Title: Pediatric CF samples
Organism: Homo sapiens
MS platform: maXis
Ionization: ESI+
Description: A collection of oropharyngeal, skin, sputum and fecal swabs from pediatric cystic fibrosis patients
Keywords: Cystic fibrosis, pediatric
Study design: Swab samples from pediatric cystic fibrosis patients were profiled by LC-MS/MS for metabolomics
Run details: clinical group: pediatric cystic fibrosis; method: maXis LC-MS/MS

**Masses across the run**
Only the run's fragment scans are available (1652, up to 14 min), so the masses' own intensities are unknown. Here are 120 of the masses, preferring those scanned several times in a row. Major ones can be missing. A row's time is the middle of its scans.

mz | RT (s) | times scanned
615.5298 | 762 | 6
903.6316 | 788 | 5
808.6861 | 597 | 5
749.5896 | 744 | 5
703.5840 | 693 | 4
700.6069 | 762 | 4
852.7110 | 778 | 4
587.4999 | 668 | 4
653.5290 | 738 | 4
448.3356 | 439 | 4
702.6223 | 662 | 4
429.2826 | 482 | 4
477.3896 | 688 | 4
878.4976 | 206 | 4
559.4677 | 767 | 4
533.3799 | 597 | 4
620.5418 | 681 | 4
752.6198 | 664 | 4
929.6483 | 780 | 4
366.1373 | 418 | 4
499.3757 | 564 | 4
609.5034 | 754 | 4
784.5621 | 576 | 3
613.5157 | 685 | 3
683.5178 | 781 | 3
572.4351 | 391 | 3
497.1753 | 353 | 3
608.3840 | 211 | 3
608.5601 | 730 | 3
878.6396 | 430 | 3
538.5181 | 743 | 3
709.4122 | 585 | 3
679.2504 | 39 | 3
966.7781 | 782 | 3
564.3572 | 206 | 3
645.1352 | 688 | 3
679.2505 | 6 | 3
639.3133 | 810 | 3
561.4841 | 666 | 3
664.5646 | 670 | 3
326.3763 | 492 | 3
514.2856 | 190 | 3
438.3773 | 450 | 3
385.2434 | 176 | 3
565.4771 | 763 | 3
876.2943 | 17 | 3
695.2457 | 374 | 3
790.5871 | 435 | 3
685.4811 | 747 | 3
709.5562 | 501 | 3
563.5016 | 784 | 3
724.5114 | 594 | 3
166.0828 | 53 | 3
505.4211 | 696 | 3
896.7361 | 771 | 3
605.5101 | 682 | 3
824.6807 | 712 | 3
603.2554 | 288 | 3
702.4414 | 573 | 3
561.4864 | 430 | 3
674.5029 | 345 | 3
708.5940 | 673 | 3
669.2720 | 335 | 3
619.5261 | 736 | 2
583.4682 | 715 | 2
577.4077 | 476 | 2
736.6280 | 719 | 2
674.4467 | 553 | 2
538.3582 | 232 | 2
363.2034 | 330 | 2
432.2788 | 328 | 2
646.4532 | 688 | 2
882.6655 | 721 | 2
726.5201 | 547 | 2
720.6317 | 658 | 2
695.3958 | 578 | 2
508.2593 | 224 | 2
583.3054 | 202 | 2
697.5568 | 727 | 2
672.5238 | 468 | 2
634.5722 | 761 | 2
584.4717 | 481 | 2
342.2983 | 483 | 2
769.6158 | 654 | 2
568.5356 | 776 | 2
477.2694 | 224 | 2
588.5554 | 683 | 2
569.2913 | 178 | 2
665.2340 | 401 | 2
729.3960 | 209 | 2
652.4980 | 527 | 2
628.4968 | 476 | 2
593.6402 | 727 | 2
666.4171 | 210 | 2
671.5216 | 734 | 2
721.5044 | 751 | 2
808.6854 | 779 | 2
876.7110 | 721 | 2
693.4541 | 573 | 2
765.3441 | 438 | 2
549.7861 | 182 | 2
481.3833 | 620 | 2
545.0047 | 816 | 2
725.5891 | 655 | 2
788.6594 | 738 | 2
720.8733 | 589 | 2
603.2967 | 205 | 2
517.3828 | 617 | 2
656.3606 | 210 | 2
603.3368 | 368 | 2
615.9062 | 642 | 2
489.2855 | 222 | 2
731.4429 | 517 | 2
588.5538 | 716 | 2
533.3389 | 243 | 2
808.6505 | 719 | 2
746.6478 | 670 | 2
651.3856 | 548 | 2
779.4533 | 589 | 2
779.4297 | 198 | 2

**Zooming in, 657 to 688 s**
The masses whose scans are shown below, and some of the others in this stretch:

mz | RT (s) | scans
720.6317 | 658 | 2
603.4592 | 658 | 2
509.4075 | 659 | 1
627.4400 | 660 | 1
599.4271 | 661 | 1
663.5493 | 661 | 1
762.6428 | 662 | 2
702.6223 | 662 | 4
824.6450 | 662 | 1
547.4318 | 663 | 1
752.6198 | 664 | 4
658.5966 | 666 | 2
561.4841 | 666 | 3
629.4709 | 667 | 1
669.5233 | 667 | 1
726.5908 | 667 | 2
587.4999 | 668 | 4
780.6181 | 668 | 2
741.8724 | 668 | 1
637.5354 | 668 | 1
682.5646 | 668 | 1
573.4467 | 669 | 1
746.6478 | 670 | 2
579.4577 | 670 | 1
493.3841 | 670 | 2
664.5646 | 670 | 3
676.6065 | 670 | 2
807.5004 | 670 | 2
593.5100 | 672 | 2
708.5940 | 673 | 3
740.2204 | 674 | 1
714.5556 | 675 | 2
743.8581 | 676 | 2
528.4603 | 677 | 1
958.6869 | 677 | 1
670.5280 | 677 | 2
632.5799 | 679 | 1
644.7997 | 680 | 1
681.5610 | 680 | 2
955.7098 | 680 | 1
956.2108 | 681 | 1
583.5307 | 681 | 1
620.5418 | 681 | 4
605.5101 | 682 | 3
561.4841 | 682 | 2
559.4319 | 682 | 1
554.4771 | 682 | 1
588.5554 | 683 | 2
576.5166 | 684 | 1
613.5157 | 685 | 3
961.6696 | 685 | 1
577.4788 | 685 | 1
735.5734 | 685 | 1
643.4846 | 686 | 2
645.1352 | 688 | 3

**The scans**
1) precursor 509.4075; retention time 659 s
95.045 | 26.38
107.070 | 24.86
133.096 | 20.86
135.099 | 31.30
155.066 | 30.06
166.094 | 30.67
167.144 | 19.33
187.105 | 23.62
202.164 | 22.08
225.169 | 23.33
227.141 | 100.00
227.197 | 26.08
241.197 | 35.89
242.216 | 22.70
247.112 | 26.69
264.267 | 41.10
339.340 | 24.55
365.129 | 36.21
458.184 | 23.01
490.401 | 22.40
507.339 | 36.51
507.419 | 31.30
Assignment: Low-mass fragments fit 133.096 C5H13N2O2+, 107.070 C4H11O3+.

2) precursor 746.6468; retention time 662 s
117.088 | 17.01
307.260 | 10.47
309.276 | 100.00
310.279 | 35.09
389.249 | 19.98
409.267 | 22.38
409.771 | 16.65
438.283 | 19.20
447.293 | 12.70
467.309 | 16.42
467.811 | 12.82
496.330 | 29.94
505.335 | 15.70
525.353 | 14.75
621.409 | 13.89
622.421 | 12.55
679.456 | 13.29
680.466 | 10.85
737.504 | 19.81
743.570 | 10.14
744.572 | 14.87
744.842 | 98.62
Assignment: Best ion formula, uncertain: C43H88NO8+. This ion alone may not settle the call.

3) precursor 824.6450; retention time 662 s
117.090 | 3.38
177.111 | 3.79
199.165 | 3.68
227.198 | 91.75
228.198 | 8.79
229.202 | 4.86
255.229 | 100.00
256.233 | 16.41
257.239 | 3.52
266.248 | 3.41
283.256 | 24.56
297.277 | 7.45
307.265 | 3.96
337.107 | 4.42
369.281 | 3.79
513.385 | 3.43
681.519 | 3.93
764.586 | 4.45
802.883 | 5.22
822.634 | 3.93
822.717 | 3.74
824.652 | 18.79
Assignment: Best ion formula, uncertain: C44H90NO12+. This scan alone may not settle the call.

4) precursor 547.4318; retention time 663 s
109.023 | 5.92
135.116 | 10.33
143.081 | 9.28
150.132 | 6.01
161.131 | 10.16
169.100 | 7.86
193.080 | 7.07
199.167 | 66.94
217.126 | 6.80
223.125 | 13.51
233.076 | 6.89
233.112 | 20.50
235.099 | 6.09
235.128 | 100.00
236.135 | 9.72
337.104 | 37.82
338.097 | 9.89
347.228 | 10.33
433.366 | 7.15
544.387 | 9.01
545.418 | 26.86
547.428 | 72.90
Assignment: Low-mass fragments fit 169.100 C13H13+, 161.131 C12H17+, 143.081 C6H11N2O2+, 135.116 C10H15+.

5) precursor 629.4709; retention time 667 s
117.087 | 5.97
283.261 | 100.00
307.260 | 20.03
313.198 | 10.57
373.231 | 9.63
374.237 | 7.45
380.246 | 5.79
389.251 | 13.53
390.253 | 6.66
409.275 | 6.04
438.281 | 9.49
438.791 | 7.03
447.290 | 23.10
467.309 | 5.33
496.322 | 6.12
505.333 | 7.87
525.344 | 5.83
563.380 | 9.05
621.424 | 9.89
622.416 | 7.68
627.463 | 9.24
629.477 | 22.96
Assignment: Best ion formula, uncertain: C37H66NaO6+. This scan alone may not settle the call.

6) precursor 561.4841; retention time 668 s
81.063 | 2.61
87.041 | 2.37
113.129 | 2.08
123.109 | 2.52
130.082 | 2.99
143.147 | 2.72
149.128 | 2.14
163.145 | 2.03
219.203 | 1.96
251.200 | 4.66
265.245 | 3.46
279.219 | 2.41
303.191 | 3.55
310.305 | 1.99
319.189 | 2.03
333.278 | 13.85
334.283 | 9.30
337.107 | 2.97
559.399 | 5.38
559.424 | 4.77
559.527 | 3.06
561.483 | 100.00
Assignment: Best ion formula, uncertain: C34H66NaO4+. This scan alone may not settle the call.

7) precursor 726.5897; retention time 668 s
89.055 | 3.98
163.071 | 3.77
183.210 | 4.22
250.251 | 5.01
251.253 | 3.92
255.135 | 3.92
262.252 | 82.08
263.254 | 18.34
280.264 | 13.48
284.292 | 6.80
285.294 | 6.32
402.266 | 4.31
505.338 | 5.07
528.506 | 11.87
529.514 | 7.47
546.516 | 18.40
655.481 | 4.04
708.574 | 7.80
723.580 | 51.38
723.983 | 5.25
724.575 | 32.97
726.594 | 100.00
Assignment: The ion is C42H80NO8+. This scan alone may not settle the call.

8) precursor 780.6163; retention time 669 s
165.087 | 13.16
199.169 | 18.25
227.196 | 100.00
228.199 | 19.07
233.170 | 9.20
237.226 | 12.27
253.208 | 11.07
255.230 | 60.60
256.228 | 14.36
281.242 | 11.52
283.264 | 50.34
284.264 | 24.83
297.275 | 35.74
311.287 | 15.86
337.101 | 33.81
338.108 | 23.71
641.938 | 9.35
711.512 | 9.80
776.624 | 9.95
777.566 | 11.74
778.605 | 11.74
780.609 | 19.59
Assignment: The ion is C42H86NO11+. This scan alone may not settle the call.

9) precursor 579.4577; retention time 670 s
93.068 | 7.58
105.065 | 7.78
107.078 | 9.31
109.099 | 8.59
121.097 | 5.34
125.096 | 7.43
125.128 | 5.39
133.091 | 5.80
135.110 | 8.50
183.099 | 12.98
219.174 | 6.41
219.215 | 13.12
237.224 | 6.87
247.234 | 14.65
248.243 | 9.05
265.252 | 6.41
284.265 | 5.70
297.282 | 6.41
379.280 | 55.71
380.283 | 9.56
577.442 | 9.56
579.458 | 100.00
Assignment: Low-mass fragments fit 125.096 C8H13O+, 121.097 C4H13N2O2+, 105.065 C3H9N2O2+.

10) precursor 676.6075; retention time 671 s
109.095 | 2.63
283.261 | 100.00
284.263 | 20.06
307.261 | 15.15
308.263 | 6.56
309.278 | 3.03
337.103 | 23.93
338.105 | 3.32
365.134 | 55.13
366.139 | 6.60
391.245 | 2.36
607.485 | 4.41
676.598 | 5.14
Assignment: [M+NH4]+ of C39H78O7; probably CCCCCCCCCCCCCCCC(=O)OCCOCCOCCOCCOCCOCCCCCCCCCCCCC or a near isomer.
Annotated peaks:
283.261: C18H35O2+
307.261: C20H35O2+

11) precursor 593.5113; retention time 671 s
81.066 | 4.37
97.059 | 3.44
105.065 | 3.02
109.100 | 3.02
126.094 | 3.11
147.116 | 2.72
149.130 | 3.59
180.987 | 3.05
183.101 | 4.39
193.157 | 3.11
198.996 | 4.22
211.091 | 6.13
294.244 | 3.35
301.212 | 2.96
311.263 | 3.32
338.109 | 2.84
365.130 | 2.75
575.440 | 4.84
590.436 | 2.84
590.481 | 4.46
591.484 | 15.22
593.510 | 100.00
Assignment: Low-mass fragments fit 147.116 C11H15+, 105.065 C3H9N2O2+.

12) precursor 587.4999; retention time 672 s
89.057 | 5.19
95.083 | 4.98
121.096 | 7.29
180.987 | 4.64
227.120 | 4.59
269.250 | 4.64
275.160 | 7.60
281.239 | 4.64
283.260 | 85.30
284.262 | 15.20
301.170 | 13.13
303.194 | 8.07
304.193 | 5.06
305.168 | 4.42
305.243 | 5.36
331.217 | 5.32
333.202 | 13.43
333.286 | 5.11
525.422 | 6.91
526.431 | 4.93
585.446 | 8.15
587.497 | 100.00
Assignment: Best ion formula, uncertain: C36H68NaO4+.

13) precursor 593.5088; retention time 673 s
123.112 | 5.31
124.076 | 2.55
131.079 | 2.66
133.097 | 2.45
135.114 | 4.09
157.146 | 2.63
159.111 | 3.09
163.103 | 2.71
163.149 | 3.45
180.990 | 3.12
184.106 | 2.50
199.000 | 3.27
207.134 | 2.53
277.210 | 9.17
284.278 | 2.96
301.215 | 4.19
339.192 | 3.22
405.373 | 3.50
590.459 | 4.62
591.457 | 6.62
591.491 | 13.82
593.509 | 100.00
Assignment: Best ion formula, uncertain: C35H70NaO5+. This ion alone may not settle the call.

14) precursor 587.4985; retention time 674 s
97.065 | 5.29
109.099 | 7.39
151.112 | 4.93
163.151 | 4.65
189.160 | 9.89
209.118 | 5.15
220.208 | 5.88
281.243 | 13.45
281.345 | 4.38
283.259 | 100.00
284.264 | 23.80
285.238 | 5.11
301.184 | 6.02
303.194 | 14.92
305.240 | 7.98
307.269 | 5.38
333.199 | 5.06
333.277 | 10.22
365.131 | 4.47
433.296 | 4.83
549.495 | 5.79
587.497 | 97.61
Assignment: Best ion formula, uncertain: C36H68NaO4+.

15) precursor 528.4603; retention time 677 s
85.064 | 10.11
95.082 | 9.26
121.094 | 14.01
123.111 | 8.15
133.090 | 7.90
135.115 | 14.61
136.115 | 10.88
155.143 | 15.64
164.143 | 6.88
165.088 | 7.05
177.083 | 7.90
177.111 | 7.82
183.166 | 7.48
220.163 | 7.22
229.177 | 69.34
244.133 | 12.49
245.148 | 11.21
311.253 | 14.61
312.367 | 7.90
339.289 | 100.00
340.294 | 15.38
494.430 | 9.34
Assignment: Likely formula C31H58O5 ([M+NH4]+, ion C31H62NO5+).

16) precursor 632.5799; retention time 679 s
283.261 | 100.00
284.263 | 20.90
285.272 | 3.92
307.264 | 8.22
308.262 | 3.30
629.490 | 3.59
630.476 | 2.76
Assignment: The ion is C37H78NO6+. This scan alone may not settle the call.

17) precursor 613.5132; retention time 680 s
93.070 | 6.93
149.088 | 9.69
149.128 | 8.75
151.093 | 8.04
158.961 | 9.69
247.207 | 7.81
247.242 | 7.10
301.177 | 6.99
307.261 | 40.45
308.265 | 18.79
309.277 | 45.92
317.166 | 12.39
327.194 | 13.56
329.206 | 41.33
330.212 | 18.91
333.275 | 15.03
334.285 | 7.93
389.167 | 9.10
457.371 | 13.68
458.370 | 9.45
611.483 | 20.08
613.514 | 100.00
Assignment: Best ion formula, uncertain: C38H70NaO4+.

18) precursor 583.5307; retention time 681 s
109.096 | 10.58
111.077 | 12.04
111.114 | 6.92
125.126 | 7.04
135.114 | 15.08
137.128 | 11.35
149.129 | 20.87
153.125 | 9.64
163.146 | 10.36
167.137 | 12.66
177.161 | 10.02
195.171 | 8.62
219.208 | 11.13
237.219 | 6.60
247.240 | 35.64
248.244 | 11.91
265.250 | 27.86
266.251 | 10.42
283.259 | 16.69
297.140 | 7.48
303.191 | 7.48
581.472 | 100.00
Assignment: The ion is C36H71O5+. Some main peaks are unassigned, so the spectrum may be mixed.

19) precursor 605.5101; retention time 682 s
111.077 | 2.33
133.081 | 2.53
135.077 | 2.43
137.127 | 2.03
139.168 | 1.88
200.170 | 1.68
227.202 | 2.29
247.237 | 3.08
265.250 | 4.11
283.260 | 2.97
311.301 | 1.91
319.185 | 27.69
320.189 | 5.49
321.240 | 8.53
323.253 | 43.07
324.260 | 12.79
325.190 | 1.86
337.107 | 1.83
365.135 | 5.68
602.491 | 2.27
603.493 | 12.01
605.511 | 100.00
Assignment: Best ion formula, uncertain: C36H70NaO5+. This ion alone may not settle the call.
Annotated peaks:
135.077: C7H12NaO+
265.250: C16H34NaO+
323.253: C18H36NaO3+
605.511: C36H70NaO5+ precursor

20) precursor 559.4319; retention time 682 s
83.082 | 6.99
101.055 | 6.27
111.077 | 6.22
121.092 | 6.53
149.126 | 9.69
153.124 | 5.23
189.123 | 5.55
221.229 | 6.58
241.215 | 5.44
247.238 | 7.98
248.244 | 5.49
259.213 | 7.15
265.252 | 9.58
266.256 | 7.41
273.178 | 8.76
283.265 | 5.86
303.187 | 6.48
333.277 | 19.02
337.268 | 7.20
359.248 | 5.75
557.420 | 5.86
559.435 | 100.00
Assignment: Best ion formula, uncertain: C33H60NaO5+. This ion alone may not settle the call.

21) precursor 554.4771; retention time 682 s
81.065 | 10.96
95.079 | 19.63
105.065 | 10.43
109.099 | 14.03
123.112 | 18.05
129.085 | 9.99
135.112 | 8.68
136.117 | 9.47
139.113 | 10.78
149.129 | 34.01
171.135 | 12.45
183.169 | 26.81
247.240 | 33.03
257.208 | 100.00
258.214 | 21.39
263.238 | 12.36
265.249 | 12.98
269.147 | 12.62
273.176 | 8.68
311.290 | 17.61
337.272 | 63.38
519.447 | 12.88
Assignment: The ion is C33H64NO5+. Some main peaks are unassigned, so the spectrum may be mixed.

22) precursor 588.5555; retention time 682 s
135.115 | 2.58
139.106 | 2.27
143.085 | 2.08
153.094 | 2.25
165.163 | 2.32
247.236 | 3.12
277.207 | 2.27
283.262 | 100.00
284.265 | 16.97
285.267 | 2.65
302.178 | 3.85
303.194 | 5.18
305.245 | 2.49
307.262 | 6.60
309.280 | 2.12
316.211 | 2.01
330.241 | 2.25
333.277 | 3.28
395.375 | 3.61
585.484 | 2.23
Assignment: Likely formula C35H70O5 ([M+NH4]+, ion C35H74NO5+).
Annotated peaks:
283.262: C18H35O2+
307.262: C20H35O2+
Structure candidates for C35H70O5 [M+NH4]+, most likely first:
2-[2-(2-tridecoxyethoxy)ethoxy]ethyl hexadecanoate, CCCCCCCCCCCCCCCC(=O)OCCOCCOCCOCCCCCCCCCCCCC, p=52%
none of these, p=48%

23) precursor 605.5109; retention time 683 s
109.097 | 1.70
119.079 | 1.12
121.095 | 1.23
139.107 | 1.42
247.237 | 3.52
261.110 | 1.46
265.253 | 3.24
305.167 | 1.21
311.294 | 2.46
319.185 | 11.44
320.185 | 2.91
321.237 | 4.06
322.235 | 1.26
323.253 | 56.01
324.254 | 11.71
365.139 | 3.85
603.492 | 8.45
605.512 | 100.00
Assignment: Best ion formula, uncertain: C36H70NaO5+. This ion alone may not settle the call.
Annotated peaks:
265.253: C18H33O+
311.294: C20H39O2+
321.237: C18H34NaO3+
323.253: C18H36NaO3+
605.512: C36H70NaO5+ precursor

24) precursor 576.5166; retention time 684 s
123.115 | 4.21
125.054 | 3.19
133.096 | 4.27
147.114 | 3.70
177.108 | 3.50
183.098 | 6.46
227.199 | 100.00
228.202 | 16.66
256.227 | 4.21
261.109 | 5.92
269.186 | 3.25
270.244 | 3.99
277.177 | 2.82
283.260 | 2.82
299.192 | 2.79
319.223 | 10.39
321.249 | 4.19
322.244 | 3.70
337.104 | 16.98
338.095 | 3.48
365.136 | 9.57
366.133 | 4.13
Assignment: Best ion formula, uncertain: C33H70NO6+. This scan alone may not settle the call.

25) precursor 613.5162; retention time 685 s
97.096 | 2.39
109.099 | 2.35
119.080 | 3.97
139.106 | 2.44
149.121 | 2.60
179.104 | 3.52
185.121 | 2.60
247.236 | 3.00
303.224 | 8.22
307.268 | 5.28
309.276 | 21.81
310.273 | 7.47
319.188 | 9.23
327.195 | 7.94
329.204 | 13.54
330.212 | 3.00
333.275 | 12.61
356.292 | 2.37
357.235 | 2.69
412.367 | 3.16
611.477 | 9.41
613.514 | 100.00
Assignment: Best ion formula, uncertain: C38H70NaO4+.

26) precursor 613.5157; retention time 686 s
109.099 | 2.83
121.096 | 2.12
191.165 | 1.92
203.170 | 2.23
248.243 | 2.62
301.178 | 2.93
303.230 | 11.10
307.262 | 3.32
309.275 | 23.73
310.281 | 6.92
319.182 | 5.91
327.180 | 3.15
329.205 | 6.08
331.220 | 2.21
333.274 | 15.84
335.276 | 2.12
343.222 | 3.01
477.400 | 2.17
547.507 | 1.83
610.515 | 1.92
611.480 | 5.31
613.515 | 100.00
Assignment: Best ion formula, uncertain: C38H70NaO4+.

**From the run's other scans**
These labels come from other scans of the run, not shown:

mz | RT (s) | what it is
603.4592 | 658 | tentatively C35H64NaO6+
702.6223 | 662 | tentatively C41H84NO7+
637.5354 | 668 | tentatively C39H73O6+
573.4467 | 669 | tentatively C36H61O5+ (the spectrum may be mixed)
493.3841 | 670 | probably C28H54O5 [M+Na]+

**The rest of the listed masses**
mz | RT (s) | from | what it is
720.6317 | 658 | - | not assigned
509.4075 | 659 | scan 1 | not assigned
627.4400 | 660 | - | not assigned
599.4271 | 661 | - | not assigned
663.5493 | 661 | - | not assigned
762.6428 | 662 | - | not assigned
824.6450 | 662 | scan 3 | tentatively C44H90NO12+
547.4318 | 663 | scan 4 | not assigned
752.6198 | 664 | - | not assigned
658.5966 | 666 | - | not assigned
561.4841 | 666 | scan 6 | tentatively C34H66NaO4+
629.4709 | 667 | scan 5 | tentatively C37H66NaO6+
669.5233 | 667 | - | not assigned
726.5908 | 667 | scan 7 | probably C42H80NO8+
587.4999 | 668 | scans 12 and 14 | tentatively C36H68NaO4+
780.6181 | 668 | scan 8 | probably C42H86NO11+
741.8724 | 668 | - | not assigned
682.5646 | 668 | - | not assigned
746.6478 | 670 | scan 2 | tentatively C43H88NO8+
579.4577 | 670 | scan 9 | not assigned
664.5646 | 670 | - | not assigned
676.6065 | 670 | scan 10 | likely CCCCCCCCCCCCCCCC(=O)OCCOCCOCCOCCOCCOCCCCCCCCCCCCC or an isomer, C39H78O7 [M+NH4]+, usually a lab contaminant
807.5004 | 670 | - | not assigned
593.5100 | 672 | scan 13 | tentatively C35H70NaO5+
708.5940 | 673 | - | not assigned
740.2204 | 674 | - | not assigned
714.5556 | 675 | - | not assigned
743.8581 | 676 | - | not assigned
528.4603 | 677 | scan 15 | probably C31H58O5 [M+NH4]+
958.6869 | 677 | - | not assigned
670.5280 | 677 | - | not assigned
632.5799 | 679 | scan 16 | probably C37H78NO6+
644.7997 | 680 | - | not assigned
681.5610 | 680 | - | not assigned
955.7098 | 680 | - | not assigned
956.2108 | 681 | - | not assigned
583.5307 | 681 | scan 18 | probably C36H71O5+ (the spectrum may be mixed)
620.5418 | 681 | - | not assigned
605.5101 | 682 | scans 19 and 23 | tentatively C36H70NaO5+
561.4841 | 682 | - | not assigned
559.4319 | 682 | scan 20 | tentatively C33H60NaO5+
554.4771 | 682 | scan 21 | probably C33H64NO5+ (the spectrum may be mixed)
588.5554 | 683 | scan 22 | probably C35H70O5 [M+NH4]+
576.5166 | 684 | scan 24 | tentatively C33H70NO6+
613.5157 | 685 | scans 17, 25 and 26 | tentatively C38H70NaO4+
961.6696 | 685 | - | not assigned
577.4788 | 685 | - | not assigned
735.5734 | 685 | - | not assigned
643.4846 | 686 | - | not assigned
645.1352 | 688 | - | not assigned